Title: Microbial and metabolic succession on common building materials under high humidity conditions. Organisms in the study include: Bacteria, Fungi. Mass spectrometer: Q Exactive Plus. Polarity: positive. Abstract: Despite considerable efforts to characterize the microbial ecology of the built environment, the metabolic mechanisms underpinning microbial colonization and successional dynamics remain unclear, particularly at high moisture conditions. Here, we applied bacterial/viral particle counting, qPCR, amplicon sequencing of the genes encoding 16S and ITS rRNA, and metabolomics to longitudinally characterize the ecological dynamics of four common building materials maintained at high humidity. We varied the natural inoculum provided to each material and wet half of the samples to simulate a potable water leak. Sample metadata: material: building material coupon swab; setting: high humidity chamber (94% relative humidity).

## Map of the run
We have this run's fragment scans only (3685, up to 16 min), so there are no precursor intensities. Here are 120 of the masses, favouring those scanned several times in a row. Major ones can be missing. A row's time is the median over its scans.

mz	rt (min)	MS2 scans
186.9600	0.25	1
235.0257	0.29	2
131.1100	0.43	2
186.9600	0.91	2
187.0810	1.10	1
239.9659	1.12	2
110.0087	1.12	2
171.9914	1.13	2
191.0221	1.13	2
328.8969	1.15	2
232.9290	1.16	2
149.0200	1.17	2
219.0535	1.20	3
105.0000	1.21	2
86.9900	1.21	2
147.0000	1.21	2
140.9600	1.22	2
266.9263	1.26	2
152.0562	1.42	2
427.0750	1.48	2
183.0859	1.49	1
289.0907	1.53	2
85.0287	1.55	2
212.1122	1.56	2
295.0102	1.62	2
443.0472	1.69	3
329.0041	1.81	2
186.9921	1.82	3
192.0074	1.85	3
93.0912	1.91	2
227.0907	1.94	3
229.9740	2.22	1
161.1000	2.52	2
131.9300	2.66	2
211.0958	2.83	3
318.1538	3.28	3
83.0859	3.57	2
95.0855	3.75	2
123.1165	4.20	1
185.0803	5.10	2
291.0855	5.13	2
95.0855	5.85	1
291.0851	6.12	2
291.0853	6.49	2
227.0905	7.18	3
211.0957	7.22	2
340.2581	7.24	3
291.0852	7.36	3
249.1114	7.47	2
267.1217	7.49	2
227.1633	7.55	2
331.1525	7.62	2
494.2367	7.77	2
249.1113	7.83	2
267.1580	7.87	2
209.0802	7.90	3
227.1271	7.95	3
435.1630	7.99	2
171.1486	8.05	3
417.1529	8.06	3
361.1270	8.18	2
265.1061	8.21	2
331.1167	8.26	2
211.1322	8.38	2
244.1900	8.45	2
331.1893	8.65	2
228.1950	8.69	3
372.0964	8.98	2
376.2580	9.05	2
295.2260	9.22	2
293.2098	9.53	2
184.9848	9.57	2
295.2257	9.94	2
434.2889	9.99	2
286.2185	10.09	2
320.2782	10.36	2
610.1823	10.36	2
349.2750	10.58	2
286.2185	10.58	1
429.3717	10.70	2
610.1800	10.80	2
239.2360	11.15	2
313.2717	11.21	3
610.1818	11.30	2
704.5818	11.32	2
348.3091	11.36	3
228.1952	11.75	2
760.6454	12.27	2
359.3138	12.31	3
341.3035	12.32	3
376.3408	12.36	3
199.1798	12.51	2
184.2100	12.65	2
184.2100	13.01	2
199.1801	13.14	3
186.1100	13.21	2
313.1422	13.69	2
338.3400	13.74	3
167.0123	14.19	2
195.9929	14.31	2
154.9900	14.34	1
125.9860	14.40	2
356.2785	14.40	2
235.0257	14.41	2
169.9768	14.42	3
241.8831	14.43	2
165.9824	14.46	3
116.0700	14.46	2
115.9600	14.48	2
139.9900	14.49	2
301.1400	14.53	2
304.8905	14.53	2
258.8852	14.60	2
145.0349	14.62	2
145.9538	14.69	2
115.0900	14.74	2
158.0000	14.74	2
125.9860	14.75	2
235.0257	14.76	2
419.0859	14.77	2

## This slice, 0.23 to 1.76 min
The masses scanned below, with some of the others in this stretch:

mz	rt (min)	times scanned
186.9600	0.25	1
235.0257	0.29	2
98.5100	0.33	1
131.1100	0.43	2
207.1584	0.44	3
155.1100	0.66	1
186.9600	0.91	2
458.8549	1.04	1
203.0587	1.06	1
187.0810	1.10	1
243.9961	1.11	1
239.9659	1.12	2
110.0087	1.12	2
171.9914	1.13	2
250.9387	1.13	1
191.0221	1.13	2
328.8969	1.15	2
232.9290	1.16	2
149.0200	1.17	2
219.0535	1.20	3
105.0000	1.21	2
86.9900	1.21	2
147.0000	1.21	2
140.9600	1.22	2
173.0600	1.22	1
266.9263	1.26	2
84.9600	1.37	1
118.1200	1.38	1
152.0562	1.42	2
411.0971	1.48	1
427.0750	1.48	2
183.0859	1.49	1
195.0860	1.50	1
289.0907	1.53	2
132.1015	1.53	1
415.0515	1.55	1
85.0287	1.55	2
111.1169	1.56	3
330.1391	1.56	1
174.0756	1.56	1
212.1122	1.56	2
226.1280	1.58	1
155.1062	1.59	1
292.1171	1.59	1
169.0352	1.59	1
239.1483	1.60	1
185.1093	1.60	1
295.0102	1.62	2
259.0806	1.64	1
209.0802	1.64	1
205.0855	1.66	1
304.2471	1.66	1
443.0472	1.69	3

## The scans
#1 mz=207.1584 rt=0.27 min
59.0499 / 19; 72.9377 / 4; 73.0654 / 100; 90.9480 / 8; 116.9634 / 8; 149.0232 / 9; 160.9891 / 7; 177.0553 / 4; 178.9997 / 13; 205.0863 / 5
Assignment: C10H23O4+; most likely C10H22O4 as [M+H]+. No structure assigned. Class: Organooxygen compounds. This scan alone may not settle the call.
Peak formulas, by exact mass: 59.0499 = C3H7O+; 73.0654 = C4H9O+
Ranked candidates for C10H22O4 [M+H]+: COCC(C)OCC(C)OCC(C)O: 38%; 2-[2-(2-methoxypropoxy)propoxy]propan-1-ol, COC(C)COC(C)COC(C)CO: 7%; 1-[2-(2-methoxypropoxy)propoxy]propan-2-ol, COC(C)COC(C)COCC(C)O: 3%; 1-[2-(1-methoxypropan-2-yloxy)propoxy]propan-2-ol, COCC(C)OC(C)COCC(C)O: 3%; 1-[1-(2-methoxypropoxy)propan-2-yloxy]propan-2-ol, COC(C)COCC(C)OCC(C)O: 3%; none of these: 46%

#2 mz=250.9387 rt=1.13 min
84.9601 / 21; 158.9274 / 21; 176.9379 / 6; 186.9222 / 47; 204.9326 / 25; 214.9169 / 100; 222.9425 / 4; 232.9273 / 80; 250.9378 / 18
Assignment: Reads as inorganic or metal-containing ion.

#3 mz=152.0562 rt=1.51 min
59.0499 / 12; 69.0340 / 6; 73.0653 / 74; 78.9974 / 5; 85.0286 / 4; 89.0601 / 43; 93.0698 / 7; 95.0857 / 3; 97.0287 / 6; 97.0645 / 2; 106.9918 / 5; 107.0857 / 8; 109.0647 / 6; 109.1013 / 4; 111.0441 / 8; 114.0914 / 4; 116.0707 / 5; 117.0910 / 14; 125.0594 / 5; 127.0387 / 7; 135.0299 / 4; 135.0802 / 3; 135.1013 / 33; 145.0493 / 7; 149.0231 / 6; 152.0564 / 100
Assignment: Best ion formula, uncertain: C5H6N5O+. Some main peaks are unassigned, so the spectrum may be mixed.

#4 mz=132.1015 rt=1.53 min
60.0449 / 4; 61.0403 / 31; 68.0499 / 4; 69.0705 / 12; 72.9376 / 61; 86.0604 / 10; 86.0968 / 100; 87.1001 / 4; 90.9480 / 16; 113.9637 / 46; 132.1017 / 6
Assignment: C6H14NO2+; most likely C6H13NO2 as [M+H]+. No structure assigned. Some main peaks are unassigned, so the spectrum may be mixed.

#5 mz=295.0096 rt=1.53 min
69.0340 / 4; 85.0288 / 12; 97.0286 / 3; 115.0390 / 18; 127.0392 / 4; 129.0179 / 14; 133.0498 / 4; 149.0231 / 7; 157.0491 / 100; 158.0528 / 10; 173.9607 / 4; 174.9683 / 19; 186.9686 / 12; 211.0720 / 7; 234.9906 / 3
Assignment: By mass alone: 85.0288 C4H5O2+. Ranked ion formulas (unconfirmed): C9H11O9S+, score 0.13.

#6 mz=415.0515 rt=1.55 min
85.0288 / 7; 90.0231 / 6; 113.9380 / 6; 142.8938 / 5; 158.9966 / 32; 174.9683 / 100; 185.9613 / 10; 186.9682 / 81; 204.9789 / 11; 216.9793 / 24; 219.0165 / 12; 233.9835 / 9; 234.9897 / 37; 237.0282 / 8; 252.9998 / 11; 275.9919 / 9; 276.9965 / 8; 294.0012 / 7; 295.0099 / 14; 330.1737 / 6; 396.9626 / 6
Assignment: Reads as inorganic or metal-containing ion.

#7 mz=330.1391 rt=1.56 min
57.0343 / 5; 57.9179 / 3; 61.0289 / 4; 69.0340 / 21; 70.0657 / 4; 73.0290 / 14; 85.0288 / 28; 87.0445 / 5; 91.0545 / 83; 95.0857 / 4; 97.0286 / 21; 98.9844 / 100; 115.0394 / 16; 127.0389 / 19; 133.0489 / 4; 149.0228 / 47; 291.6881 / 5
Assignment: Best ion formula, uncertain: C11H24NO10+.
Peak formulas, by exact mass: 57.0343 = C3H5O+; 69.0340 = C4H5O+; 73.0290 = C3H5O2+; 85.0288 = C4H5O2+; 87.0445 = C4H7O2+; 91.0545 = C7H7+; 95.0857 = C7H11+; 97.0286 = C5H5O2+; 115.0394 = C5H7O3+; 127.0389 = C6H7O3+; 149.0228 = C8H5O3+
Ranked candidates for C11H20O10 [M+NH4]+: Vicianose, OC1COC(OCC2OC(O)C(O)C(O)C2O)C(O)C1O: 12%; beta-Gal-(1->3)-Ara, OCC1OC(OC2C(O)COC(O)C2O)C(O)C(O)C1O: 6%; 2-O-b-Galactopyranosyl-xylose, OCC1OC(OC2C(O)OCC(O)C2O)C(O)C(O)C1O: 5%; sambubiose, OCC1OC(O)C(OC2OCC(O)C(O)C2O)C(O)C1O: 5%; Galactose-beta-1,4-xylose, OCC1OC(OC2COC(O)C(O)C2O)C(O)C(O)C1O: 4%; none of these: 68%

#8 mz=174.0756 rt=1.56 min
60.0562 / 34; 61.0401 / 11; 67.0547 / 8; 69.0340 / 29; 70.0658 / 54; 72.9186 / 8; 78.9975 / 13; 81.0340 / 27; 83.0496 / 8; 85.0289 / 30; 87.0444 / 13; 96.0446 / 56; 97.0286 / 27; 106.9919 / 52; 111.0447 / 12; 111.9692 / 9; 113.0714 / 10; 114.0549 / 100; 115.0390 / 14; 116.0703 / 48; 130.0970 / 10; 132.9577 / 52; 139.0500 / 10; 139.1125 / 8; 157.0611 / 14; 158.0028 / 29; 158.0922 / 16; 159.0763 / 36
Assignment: C7H12NO4+; most likely C7H11NO4 as [M+H]+. No structure assigned.
Peak formulas, by exact mass: 67.0547 = C5H7+; 69.0340 = C4H5O+; 70.0658 = C4H8N+; 81.0340 = C5H5O+ (C2H7NO3 lost); 83.0496 = C5H7O+ (C2H5NO3 lost); 85.0289 = C4H5O2+ (C3H7NO2 lost); 87.0444 = C4H7O2+ (C3H5NO2 lost); 96.0446 = C5H6NO+ (C2H6O3 lost); 97.0286 = C5H5O2+ (C2H7NO2 lost); 111.0447 = C6H7O2+ (CH5NO2 lost); 114.0549 = C5H8NO2+ (C2H4O2 lost); 115.0390 = C5H7O3+ (C2H5NO lost); 116.0703 = C5H10NO2+ (C2H2O2 lost)
Ranked candidates for C7H11NO4 [M+H]+: 3-[(1R)-1-hydroxyethyl]-4-oxoazetidin-2-yl acetate, CC(=O)OC1NC(=O)C1C(C)O: 21%; none of these: 79%

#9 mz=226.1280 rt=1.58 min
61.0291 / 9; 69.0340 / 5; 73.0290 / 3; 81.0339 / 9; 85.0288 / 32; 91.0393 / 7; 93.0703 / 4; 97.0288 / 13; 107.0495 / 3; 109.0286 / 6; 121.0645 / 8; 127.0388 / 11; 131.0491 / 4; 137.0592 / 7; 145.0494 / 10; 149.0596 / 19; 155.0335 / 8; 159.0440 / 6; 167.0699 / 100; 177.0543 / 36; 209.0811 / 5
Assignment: C8H20NO6+; most likely C8H16O6 as [M+NH4]+. No structure assigned. Some main peaks are unassigned, so the spectrum may be mixed.

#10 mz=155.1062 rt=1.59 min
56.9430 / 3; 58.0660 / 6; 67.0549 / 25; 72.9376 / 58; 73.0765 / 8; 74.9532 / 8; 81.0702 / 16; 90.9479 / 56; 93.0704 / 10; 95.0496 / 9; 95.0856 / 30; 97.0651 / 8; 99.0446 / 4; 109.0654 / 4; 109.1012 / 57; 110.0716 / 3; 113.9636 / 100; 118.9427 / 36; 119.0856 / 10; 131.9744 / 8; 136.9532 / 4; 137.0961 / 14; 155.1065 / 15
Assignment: C9H15O2+; most likely C9H14O2 as [M+H]+. No structure assigned. Some main peaks are unassigned, so the spectrum may be mixed.

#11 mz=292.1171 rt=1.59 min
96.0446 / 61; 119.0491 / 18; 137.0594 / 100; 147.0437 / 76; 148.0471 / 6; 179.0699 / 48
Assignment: Best ion formula, uncertain: C15H18NO5+.
Peak formulas, by exact mass: 96.0446 = C5H6NO+; 119.0491 = C8H7O+; 137.0594 = C8H9O2+; 147.0437 = C9H7O2+; 179.0699 = C10H11O3+

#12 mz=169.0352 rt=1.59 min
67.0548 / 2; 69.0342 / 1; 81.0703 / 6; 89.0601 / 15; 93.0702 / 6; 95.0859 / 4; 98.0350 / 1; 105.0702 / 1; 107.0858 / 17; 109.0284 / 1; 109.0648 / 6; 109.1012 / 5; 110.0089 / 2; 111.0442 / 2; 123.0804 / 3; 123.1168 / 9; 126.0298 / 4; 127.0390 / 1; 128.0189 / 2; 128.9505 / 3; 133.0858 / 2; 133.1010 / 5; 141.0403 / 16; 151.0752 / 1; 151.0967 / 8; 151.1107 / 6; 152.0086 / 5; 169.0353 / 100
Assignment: C5H5N4O3+; most likely C5H4N4O3 as [M+H]+. No structure assigned.

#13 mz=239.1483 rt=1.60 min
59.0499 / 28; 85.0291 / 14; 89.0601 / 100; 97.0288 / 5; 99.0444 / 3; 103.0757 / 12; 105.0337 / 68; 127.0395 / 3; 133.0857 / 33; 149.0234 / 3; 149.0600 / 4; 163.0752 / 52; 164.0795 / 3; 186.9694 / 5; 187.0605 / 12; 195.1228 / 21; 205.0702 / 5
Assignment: [M+H]+ of C10H22O6; best candidate, uncertain: pentaethylene glycol, OCCOCCOCCOCCOCCO.
Peak formulas, by exact mass: 59.0499 = C3H7O+; 85.0291 = C4H5O2+; 89.0601 = C4H9O2+; 97.0288 = C5H5O2+; 103.0757 = C5H11O2+; 105.0337 = C7H5O+; 133.0857 = C6H13O3+; 195.1228 = C8H19O5+ (C2H4O lost)
Ranked candidates for C10H22O6 [M+H]+: pentaethylene glycol, OCCOCCOCCOCCOCCO: 52%; none of these: 48%

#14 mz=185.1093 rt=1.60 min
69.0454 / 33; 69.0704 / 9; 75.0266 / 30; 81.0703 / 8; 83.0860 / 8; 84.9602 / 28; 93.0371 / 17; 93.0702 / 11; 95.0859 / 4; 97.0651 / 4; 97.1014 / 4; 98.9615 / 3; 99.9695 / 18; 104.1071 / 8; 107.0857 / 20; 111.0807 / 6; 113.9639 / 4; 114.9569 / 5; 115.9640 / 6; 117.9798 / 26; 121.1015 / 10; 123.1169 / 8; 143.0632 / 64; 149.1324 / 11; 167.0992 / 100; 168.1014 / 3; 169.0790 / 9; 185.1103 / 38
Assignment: Neutral losses: H2O to 167.0992, HCl to 149.1324, C3H6 to 143.0632. By mass alone: 149.1324 C11H17+, 123.1169 C9H15+, 121.1015 C9H13+, 107.0857 C8H11+, 93.0702 C7H9+, 83.0860 C6H11+, 81.0703 C6H9+, 69.0704 C5H9+.

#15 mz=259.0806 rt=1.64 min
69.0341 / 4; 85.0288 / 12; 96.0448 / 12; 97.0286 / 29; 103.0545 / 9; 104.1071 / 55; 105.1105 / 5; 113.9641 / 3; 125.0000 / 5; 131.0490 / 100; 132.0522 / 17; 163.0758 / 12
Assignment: Ion formula C11H15O7+; adduct and structure open. This scan alone may not settle the call.
Peak formulas, by exact mass: 69.0341 = C4H5O+; 85.0288 = C4H5O2+; 97.0286 = C5H5O2+; 103.0545 = C8H7+; 131.0490 = C9H7O+; 163.0758 = C10H11O2+ (CH4O5 lost)

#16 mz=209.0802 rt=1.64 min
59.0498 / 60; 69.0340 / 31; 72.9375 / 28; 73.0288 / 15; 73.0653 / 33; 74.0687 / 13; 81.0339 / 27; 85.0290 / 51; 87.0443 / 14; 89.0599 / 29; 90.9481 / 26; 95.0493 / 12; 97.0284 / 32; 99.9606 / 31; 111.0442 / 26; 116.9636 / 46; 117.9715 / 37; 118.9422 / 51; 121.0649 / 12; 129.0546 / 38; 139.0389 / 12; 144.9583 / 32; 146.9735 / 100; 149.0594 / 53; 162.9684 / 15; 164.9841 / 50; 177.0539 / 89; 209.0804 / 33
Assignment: C11H13O4+; most likely C11H12O4 as [M+H]+. No structure assigned.
Peak formulas, by exact mass: 59.0498 = C3H7O+; 69.0340 = C4H5O+; 73.0288 = C3H5O2+; 73.0653 = C4H9O+; 81.0339 = C5H5O+; 85.0290 = C4H5O2+; 87.0443 = C4H7O2+; 89.0599 = C4H9O2+; 95.0493 = C6H7O+; 97.0284 = C5H5O2+; 111.0442 = C6H7O2+ (C5H6O2 lost); 121.0649 = C8H9O+ (C3H4O3 lost); 129.0546 = C6H9O3+ (C5H4O lost); 139.0389 = C7H7O3+ (C4H6O lost); 149.0594 = C9H9O2+ (C2H4O2 lost); 177.0539 = C10H9O3+ (CH4O lost); 209.0804 = C11H13O4+ (precursor)

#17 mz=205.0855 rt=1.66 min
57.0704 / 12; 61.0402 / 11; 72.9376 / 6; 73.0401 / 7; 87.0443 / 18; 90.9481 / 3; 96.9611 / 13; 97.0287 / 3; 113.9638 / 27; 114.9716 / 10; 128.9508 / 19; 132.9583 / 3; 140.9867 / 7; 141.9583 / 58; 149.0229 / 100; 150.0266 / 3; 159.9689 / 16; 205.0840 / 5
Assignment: [M+H-H2O]+ of C12H14O4, probably Monobutyl phthalate, CCCCOC(=O)c1ccccc1C(=O)O. Some main peaks are unassigned, so the spectrum may be mixed.

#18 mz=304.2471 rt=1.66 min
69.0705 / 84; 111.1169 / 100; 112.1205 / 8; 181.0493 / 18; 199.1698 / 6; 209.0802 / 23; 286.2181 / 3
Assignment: [M+NH4]+ of C16H30O4; best candidate, uncertain: 2,2,4-Trimethyl-1,3-pentadienol diisobutyrate, CC(C)C(=O)OCC(C)(C)C(OC(=O)C(C)C)C(C)C. Class: Carboxylic acids and derivatives.
Peak formulas, by exact mass: 69.0705 = C5H9+; 111.1169 = C8H15+; 199.1698 = C12H23O2+
Ranked candidates for C16H30O4 [M+NH4]+: 2,2,4-Trimethyl-1,3-pentadienol diisobutyrate, CC(C)C(=O)OCC(C)(C)C(OC(=O)C(C)C)C(C)C: 64%; (3-butanoyloxy-2,2,4-trimethylpentyl) butanoate, CCCC(=O)OCC(C)(C)C(OC(=O)CCC)C(C)C: 4%; none of these: 32%

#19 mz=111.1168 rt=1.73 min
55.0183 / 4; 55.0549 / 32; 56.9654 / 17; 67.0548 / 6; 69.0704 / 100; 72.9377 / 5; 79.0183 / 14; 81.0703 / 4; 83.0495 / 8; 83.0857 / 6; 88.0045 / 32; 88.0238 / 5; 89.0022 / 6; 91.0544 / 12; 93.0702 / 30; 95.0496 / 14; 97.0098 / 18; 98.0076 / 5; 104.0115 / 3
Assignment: Ion formula C8H15+; adduct and structure open.

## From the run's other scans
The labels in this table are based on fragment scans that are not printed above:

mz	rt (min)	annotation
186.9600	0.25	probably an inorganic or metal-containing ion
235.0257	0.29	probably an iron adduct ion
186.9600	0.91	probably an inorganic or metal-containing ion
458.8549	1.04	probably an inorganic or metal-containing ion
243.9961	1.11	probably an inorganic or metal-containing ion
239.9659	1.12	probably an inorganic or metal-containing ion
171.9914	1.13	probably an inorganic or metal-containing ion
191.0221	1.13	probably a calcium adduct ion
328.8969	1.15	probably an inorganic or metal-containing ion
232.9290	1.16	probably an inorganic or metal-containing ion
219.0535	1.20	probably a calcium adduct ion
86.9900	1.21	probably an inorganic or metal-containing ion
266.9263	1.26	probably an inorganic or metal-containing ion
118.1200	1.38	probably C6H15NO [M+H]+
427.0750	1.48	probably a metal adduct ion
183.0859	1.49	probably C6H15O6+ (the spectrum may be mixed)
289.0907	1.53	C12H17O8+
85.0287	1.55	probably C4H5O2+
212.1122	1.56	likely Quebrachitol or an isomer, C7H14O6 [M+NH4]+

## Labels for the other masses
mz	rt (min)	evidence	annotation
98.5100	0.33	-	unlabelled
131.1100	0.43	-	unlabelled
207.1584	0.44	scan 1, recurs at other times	probably C10H22O4 [M+H]+ (perhaps background, or a peak's tail)
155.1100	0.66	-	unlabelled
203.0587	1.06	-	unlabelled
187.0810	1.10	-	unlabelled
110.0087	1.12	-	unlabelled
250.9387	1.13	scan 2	probably an inorganic or metal-containing ion
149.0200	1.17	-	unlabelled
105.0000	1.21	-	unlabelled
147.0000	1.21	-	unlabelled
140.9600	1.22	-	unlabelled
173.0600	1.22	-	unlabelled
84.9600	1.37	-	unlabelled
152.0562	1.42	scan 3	tentatively C5H6N5O+ (the spectrum may be mixed)
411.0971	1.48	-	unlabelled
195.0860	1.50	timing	probably [M+H]+ of the molecule that gives 212.1122 (likely Quebrachitol or an isomer)
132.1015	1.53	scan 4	probably C6H13NO2 [M+H]+ (the spectrum may be mixed)
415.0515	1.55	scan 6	probably an inorganic or metal-containing ion
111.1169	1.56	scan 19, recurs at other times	probably C8H15+ (perhaps background, or a peak's tail)
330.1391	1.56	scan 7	tentatively C11H24NO10+
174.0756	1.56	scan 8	probably C7H11NO4 [M+H]+
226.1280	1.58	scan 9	probably C8H16O6 [M+NH4]+ (the spectrum may be mixed)
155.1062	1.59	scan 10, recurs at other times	probably C9H14O2 [M+H]+ (the spectrum may be mixed) (perhaps background, or a peak's tail)
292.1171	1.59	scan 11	tentatively C15H18NO5+
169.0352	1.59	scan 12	probably C5H4N4O3 [M+H]+
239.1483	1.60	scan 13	tentatively pentaethylene glycol, C10H22O6 [M+H]+, usually a lab contaminant
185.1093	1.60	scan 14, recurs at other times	unlabelled (perhaps background, or a peak's tail)
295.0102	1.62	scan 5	unlabelled
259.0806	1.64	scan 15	probably C11H15O7+
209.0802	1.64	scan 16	probably C11H12O4 [M+H]+
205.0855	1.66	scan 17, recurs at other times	likely Monobutyl phthalate, C12H14O4 [M+H-H2O]+ (the spectrum may be mixed), usually a lab contaminant (perhaps background, or a peak's tail)
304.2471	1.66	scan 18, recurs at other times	tentatively 2,2,4-Trimethyl-1,3-pentadienol diisobutyrate, C16H30O4 [M+NH4]+, usually a lab contaminant (perhaps background, or a peak's tail)
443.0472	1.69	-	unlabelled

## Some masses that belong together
- At 1.56 min, 2 masses probably come from one molecule, likely Quebrachitol or an isomer (C7H14O6): 212.1122 [M+NH4]+ and 195.0860 [M+H]+.